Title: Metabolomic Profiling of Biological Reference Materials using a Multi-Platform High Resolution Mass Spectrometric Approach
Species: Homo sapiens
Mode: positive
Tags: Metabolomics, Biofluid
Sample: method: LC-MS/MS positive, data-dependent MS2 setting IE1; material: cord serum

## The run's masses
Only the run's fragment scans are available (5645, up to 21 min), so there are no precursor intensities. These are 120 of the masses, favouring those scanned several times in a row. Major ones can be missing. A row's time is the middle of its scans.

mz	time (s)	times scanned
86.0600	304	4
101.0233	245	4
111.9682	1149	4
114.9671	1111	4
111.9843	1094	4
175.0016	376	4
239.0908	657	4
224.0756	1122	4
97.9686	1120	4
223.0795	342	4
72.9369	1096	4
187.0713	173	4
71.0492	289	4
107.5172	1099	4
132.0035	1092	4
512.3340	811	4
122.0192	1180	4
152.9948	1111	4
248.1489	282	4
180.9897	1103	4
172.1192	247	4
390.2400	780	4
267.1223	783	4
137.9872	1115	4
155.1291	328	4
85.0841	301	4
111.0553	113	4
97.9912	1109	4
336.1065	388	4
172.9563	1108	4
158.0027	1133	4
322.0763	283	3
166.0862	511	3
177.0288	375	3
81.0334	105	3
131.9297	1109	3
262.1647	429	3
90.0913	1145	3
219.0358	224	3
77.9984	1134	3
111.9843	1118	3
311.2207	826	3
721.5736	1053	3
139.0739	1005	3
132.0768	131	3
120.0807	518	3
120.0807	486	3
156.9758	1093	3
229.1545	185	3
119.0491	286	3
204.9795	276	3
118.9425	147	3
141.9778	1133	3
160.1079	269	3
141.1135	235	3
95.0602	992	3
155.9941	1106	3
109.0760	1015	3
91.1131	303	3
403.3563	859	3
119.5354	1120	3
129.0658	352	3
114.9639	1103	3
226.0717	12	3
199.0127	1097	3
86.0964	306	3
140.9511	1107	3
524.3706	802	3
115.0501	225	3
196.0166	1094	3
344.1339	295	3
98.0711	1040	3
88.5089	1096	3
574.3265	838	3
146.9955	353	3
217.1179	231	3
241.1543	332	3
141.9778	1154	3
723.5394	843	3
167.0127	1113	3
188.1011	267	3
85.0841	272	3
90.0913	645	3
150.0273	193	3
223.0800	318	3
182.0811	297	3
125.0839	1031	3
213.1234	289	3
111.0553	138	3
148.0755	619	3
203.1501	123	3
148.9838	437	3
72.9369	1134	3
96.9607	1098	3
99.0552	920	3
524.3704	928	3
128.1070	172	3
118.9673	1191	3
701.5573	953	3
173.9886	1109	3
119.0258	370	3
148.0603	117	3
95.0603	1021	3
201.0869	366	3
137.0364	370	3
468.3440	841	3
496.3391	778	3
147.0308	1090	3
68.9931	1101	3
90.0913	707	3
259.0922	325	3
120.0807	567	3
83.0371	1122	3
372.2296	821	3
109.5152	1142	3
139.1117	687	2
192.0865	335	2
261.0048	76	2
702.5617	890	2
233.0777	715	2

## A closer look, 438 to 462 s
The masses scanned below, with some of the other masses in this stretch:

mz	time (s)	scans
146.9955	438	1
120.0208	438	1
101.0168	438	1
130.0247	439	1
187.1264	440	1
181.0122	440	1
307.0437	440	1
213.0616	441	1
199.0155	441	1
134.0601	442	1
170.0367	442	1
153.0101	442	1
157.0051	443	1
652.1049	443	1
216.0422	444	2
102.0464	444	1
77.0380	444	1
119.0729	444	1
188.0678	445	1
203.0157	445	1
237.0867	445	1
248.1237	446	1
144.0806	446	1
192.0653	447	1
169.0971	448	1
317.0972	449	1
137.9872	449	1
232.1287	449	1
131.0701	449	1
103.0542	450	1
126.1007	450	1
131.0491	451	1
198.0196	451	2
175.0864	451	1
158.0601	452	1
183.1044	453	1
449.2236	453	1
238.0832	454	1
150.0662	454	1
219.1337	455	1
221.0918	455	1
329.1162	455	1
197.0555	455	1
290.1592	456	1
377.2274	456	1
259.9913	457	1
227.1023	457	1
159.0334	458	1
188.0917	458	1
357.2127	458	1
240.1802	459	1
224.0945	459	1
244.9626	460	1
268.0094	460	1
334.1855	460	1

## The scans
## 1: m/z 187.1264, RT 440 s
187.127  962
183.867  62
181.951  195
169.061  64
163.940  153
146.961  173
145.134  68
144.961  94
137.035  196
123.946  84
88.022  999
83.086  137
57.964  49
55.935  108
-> [M+H]+ of C9H18N2S; best candidate, uncertain: 3-cyclohexyl-1,1-dimethylthiourea, CN(C)C(=S)NC1CCCCC1. A better scan would help confirm this. Estimated probability 0.53.
Ranked candidates for C9H18N2S [M+H]+: 3-cyclohexyl-1,1-dimethylthiourea, CN(C)C(=S)NC1CCCCC1, p=53% | not listed, p=47%
Peaks: 83.086 C6H11+ | 88.022 C3H6NS+ (loss of C6H13N) | 187.127 C9H19N2S+ (precursor)

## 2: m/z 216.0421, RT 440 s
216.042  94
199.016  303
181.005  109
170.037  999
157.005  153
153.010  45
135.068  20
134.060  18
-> Putatively 3-Chlorotyrosine (C9H10ClNO3, [M+H]+): NC(Cc1ccc(O)c(Cl)c1)C(=O)O.
Peaks: 134.060 C8H8NO+ (loss of CH3ClO2) | 153.010 C8H6ClO+ (loss of CH5NO2) | 157.005 C7H6ClO2+ (loss of C2H5NO) | 170.037 C8H9ClNO+ (loss of CH2O2) | 181.005 C9H6ClO2+ (loss of H2O + NH3) | 199.016 C9H8ClO3+ (loss of NH3) | 216.042 C9H11ClNO3+ (precursor)

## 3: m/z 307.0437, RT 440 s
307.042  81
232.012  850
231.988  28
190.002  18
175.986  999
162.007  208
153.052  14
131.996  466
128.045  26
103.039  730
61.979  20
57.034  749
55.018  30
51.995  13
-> Tentative composition C10H12KN4O5+. This ion alone may not settle the call. Estimated probability 0.51.
Peaks: 57.034 C3H5O+ | 103.039 C4H7O3+ | 131.996 C4H3KN3+ | 162.007 C5H5KN3O+ | 175.986 C5H3KN3O2+ | 232.012 C8H7KN3O3+ (loss of C2H5NO2) | 307.042 C10H12KN4O5+ (precursor)

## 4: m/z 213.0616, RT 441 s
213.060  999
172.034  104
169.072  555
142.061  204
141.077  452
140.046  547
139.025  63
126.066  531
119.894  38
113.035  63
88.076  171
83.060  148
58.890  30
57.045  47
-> Ion C7H9N4O4+, likely [M+H]+ of C7H8N4O4; structure open. Estimated probability 0.85.
Peaks: 57.045 C2H5N2+ | 83.060 C4H7N2+ | 113.035 C4H5N2O2+ | 126.066 C5H8N3O+ (loss of C2HNO3) | 139.025 C4H3N4O2+ (loss of C3H6O2) | 140.046 C5H6N3O2+ (loss of C2H3NO2) | 141.077 C5H9N4O+ (loss of C2O3) | 142.061 C5H8N3O2+ (loss of C2HNO2) | 169.072 C6H9N4O2+ (loss of CO2) | 213.060 C7H9N4O4+ (precursor)

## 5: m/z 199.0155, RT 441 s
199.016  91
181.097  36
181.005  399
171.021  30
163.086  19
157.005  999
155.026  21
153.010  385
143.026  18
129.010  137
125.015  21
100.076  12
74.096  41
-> Appears at about the same time as scan 2, and together they fit one molecule, C9H10ClNO3, as [M+H]+ there and [M+H-NH3]+ here. So this ion is probably C9H8ClO3+.
Peaks: 129.010 C6H6ClO+ (loss of C3H2O2) | 153.010 C8H6ClO+ (loss of CH2O2) | 157.005 C7H6ClO2+ (loss of C2H2O) | 181.005 C9H6ClO2+ (loss of H2O) | 199.016 C9H8ClO3+ (precursor)

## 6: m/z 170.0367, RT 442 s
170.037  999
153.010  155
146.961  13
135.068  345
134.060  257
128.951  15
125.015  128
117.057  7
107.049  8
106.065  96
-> Composition C8H9ClNO+; not identified further. Possibly formed in the source. Estimated probability 1.00.
Peaks: 106.065 C7H8N+ (loss of CHClO) | 125.015 C7H6Cl+ (loss of CH3NO) | 134.060 C8H8NO+ (loss of HCl) | 135.068 C8H9NO+• | 153.010 C8H6ClO+ (loss of NH3) | 170.037 C8H9ClNO+ (precursor)

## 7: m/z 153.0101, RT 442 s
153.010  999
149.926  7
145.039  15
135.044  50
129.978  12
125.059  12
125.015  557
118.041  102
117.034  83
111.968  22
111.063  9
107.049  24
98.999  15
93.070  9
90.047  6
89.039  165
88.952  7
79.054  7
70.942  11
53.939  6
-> Composition C8H6ClO+; not identified further. Estimated probability 0.99.
Ranked candidates for C8H5ClO [M+H]+: 2-chloro-5-ethynylphenol, C#Cc1ccc(Cl)c(O)c1, p=5% | 5-chloro-1-benzofuran, Clc1ccc2occc2c1, p=5% | not listed, p=90%
Peaks: 89.039 C7H5+ (loss of CHClO) | 117.034 C8H5O+ (loss of HCl) | 118.041 C8H6O+• | 125.015 C7H6Cl+ (loss of CO) | 153.010 C8H6ClO+ (precursor)

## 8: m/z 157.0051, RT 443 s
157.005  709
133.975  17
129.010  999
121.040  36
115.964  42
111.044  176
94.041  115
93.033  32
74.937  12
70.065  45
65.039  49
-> Ion C7H6ClO2+, likely [M+H]+ of C7H5ClO2; structure open. Estimated probability 0.97.
Peaks: 65.039 C5H5+ (loss of C2HClO2) | 94.041 C6H6O+• | 129.010 C6H6ClO+ (loss of CO) | 157.005 C7H6ClO2+ (precursor)

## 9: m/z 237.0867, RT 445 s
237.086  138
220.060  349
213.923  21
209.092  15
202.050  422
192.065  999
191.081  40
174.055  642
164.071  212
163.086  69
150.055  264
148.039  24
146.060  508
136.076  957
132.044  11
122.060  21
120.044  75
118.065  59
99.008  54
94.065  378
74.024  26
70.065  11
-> [M+H]+ of Formylkynurenine (C11H12N2O4); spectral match. NC(CC(=O)c1ccccc1NC=O)C(=O)O.
Peaks: 70.065 C4H8N+ | 74.024 C2H4NO2+ | 94.065 C6H8N+ | 99.008 C4H3O3+ | 118.065 C8H8N+ | 120.044 C7H6NO+ (*c1ccccc1NC=O) | 122.060 C7H8NO+ (*c1ccccc1NC=O) | 132.044 C8H6NO+ | 136.076 C8H10NO+ | 146.060 C9H8NO+ (loss of C2H5NO3) | 148.039 C8H6NO2+ (*C(=O)c1ccccc1NC=O) | 150.055 C8H8NO2+ (*C(=O)c1ccccc1NC=O) | 163.086 C9H11N2O+ (loss of C2H2O3) | 164.071 C9H10NO2+ (*CC(=O)c1ccccc1NC=O) | 174.055 C10H8NO2+ (loss of CH5NO2) | 191.081 C10H11N2O2+ (loss of CH2O2) | 192.065 C10H10NO3+ (loss of CH3NO) | 202.050 C11H8NO3+ (loss of H2O + NH3) | 220.060 C11H10NO4+ (loss of NH3) | 237.086 C11H13N2O4+ (precursor)

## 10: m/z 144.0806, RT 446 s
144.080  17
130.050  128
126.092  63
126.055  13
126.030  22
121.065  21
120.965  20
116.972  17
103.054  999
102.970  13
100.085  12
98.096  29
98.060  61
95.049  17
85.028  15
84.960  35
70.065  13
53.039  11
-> Composition C10H10N+; not identified further. Estimated probability 0.94.
Peaks: 103.054 C8H7+ (loss of C2H3N) | 144.080 C10H10N+ (precursor)

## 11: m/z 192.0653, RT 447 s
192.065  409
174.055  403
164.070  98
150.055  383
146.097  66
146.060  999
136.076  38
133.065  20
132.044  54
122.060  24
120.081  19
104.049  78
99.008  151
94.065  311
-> Composition C10H10NO3+; not identified further. Possibly formed in the source. Estimated probability 1.00.
Peaks: 94.065 C6H8N+ (loss of C4H2O3) | 99.008 C4H3O3+ (loss of C6H7N) | 104.049 C7H6N+ (loss of C3H4O3) | 132.044 C8H6NO+ (loss of C2H4O2) | 146.060 C9H8NO+ (loss of CH2O2) | 150.055 C8H8NO2+ (loss of C2H2O) | 164.070 C9H10NO2+ (loss of CO) | 174.055 C10H8NO2+ (loss of H2O) | 192.065 C10H10NO3+ (precursor)

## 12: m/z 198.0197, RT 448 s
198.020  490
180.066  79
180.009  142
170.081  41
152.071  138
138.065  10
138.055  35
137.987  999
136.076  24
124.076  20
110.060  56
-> Neutral losses: H2O to 180.009. No confident formula. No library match.

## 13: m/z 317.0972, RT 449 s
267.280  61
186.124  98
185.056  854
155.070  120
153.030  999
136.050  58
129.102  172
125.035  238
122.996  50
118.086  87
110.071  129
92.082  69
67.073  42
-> [M+H]+ of C12H16N2O8; best candidate, uncertain: COC(=O)Cc1cn(C2OC(CO)C(O)C2O)c(=O)[nH]c1=O. Estimated probability 0.66.
Ranked candidates for C12H16N2O8 [M+H]+: COC(=O)Cc1cn(C2OC(CO)C(O)C2O)c(=O)[nH]c1=O, p=66% | not listed, p=34%
Peaks: 118.086 C5H12NO2+ | 125.035 C5H5N2O2+ | 129.102 C6H13N2O+ | 153.030 C6H5N2O3+ | 155.070 C8H11O3+ | 185.056 C7H9N2O4+

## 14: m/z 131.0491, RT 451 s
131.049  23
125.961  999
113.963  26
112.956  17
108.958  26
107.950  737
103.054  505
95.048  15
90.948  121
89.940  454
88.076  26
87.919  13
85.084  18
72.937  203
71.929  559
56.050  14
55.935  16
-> [M+H-H2O]+ of C9H8O2; best candidate, uncertain: Cinnamic acid, O=C(O)C=Cc1ccccc1. Much of the strong signal is not assigned to this ion.

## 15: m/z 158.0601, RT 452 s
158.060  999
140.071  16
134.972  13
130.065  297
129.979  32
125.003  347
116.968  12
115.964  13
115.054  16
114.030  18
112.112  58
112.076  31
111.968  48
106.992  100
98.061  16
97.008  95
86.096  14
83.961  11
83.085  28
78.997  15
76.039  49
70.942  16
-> Composition C10H8NO+; not identified further. Possibly formed in the source.

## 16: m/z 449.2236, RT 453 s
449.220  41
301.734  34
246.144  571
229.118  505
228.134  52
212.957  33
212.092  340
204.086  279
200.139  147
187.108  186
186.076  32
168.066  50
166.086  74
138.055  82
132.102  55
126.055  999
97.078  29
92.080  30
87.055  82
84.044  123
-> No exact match. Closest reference: Aspartylglycosamine, CC(=O)NC1C(NC(=O)CC(N)C(=O)O)OC(CO)C(O)C1O ([M+H]+ 336.1401), shifted by +113.0841 (+C6H11NO). That gives C18H32N4O9 ([M+H]+). The formula is firmer than the structure.
Peaks: 84.044 C4H6NO+ | 87.055 C3H7N2O+ | 126.055 C6H8NO2+ | 138.055 C7H8NO2+ | 168.066 C8H10NO3+ | 186.076 C8H12NO4+ | 187.108 C8H15N2O3+ | 200.139 C9H18N3O2+ | 204.086 C8H14NO5+ | 229.118 C10H17N2O4+ | 246.144 C10H20N3O4+ | 449.220 C18H33N4O9+ (precursor)

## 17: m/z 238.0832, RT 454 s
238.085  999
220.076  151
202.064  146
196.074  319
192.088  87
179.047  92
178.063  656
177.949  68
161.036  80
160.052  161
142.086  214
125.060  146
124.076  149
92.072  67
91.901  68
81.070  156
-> Formula C8H16NO5P ([M+H]+), rings plus double bonds: 2. No structure assigned.
Peaks: 81.070 C6H9+ | 124.076 C7H10NO+ | 125.060 C7H9O2+ | 142.086 C7H12NO2+ (loss of CH5O3P) | 161.036 C6H10O3P+ (loss of C2H7NO2) | 178.063 C6H13NO3P+ (loss of C2H4O2) | 179.047 C6H12O4P+ (loss of C2H5NO) | 196.074 C6H15NO4P+ (loss of C2H2O) | 238.085 C8H17NO5P+ (precursor)

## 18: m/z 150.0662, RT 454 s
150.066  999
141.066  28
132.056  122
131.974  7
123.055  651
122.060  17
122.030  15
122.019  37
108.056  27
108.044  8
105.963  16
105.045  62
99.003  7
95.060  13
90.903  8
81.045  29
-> Ion C7H8N3O+, likely [M+H]+ of C7H7N3O; structure open. Estimated probability 0.71.
Peaks: 81.045 C4H5N2+ (loss of C3H3NO) | 105.045 C6H5N2+ (loss of CH3NO) | 108.056 C5H6N3+ (loss of C2H2O) | 123.055 C6H7N2O+ (loss of HCN) | 132.056 C7H6N3+ (loss of H2O) | 150.066 C7H8N3O+ (precursor)

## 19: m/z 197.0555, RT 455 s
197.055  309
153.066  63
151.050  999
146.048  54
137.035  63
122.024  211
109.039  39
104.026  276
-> Ion C8H9N2O4+, likely [M+H]+ of C8H8N2O4; structure open. Estimated probability 0.93.
Peaks: 104.026 C7H4O+• | 122.024 C6H4NO2+ (loss of C2H5NO2) | 137.035 C6H5N2O2+ (loss of C2H4O2) | 151.050 C7H7N2O2+ (loss of CH2O2) | 153.066 C7H9N2O2+ (loss of CO2) | 197.055 C8H9N2O4+ (precursor)

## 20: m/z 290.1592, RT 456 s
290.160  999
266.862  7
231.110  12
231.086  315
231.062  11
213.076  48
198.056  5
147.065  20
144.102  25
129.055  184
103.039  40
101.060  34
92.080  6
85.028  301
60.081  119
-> Fragments are those of a acylcarnitine. Mass fits CAR 6:1;O2, C13H23NO6, as [M+H]+.
Peaks: 60.081 C3H10N+ | 85.028 C4H5O2+ | 101.060 C5H9O2+ | 103.039 C4H7O3+ | 129.055 C6H9O3+ | 144.102 C7H14NO2+ | 147.065 C6H11O4+ | 213.076 C10H13O5+ | 231.086 C10H15O6+ (loss of C3H9N) | 290.160 C13H24NO6+ (precursor)

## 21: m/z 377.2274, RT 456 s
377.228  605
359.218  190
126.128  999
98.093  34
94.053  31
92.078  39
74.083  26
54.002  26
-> Tentative composition C17H33N2O7+. Estimated probability 0.81.
Ranked candidates for C17H32N2O7 [M+H]+: CCCC1CC(C(=O)NC(C(C)O)C2OC(O)C(O)C(O)C2O)N(C)C1, p=16% | not listed, p=84%
Peaks: 126.128 C8H16N+ | 359.218 C17H31N2O6+ (loss of H2O) | 377.228 C17H33N2O7+ (precursor)

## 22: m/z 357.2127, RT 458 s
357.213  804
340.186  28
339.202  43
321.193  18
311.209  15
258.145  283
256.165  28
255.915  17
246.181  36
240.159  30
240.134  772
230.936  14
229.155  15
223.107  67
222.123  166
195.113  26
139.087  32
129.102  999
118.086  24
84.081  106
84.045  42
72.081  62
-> Composition C16H29N4O5+; not identified further. Estimated probability 0.97.
Ranked candidates: Glu-Lys-Val, CC(C)C(NC(=O)C(CCCCN)NC(=O)C(N)CCC(=O)O)C(=O)O as [M+H-H2O]+, p=17% | CC(C)C(NC(=O)C(CCCCN)NC(=O)C1CCC(=O)N1)C(=O)O as [M+H]+ (in silico), p=11% | not listed, p=72%
Peaks: 72.081 C4H10N+ | 84.045 C4H6NO+ | 84.081 C5H10N+ | 129.102 C6H13N2O+ | 222.123 C11H16N3O2+ | 223.107 C11H15N2O3+ | 240.134 C11H18N3O3+ | 258.145 C11H20N3O4+ (loss of C5H9NO) | 339.202 C16H27N4O4+ (loss of H2O) | 357.213 C16H29N4O5+ (precursor)

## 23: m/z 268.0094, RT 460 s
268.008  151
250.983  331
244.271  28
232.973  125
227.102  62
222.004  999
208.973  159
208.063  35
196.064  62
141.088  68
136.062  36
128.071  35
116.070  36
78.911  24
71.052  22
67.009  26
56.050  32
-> Level 4: C11H9NO3S2 | [M+H]+.
Peaks: 208.973 C9H5O2S2+ (loss of C2H5NO) | 222.004 C10H8NOS2+ (loss of CH2O2) | 250.983 C11H7O3S2+ (loss of NH3) | 268.008 C11H10NO3S2+ (precursor)

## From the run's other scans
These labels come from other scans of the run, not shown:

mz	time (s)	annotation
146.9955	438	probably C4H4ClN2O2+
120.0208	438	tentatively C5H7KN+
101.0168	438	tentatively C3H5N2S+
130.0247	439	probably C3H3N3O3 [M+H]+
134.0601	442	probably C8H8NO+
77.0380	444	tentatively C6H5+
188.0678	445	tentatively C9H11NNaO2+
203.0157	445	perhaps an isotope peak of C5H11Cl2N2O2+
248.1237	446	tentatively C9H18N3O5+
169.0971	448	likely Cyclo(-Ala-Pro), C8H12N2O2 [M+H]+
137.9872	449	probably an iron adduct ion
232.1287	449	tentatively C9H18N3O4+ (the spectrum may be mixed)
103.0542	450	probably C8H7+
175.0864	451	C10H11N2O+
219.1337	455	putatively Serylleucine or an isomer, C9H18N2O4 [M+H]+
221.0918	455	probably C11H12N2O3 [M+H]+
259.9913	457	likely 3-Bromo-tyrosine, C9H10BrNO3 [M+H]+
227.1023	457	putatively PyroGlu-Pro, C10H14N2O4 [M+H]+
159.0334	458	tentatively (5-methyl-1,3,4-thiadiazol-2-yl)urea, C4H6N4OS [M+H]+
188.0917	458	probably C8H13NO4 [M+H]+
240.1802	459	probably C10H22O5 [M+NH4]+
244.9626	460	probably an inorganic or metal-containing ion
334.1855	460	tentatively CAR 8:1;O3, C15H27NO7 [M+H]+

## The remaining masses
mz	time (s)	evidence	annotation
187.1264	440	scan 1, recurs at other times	tentatively 3-cyclohexyl-1,1-dimethylthiourea, C9H18N2S [M+H]+ (perhaps background, or a peak's tail)
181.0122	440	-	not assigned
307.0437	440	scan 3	tentatively C10H12KN4O5+
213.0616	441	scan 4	probably C7H8N4O4 [M+H]+
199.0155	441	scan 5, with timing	probably [M+H-NH3]+ of the molecule that gives 216.0422 (putatively 3-Chlorotyrosine)
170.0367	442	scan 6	C8H9ClNO+
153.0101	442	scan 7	C8H6ClO+
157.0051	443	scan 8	probably C7H5ClO2 [M+H]+
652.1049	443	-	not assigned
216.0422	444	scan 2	putatively 3-Chlorotyrosine, C9H10ClNO3 [M+H]+
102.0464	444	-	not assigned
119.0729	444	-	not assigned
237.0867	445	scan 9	putatively Formylkynurenine, C11H12N2O4 [M+H]+
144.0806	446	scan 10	C10H10N+
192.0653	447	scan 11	C10H10NO3+
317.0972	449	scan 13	tentatively COC(=O)Cc1cn(C2OC(CO)C(O)C2O)c(=O)[nH]c1=O, C12H16N2O8 [M+H]+
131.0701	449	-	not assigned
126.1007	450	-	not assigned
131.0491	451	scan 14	tentatively Cinnamic acid, C9H8O2 [M+H-H2O]+ (the spectrum may be mixed)
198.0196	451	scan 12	not assigned
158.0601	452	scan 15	probably C10H8NO+
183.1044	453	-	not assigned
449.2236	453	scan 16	probably C18H32N4O9 [M+H]+
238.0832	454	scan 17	probably C8H16NO5P [M+H]+
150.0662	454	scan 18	probably C7H7N3O [M+H]+
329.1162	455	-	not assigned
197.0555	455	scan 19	probably C8H8N2O4 [M+H]+
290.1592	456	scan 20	CAR 6:1;O2, C13H23NO6 [M+H]+
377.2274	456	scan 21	tentatively C17H33N2O7+
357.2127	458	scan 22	C16H29N4O5+
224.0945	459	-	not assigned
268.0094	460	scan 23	probably C11H9NO3S2 [M+H]+

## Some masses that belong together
- At 444 s, 2 masses probably come from one molecule, putatively 3-Chlorotyrosine (C9H10ClNO3): 216.0422 [M+H]+ and 199.0155 [M+H-NH3]+.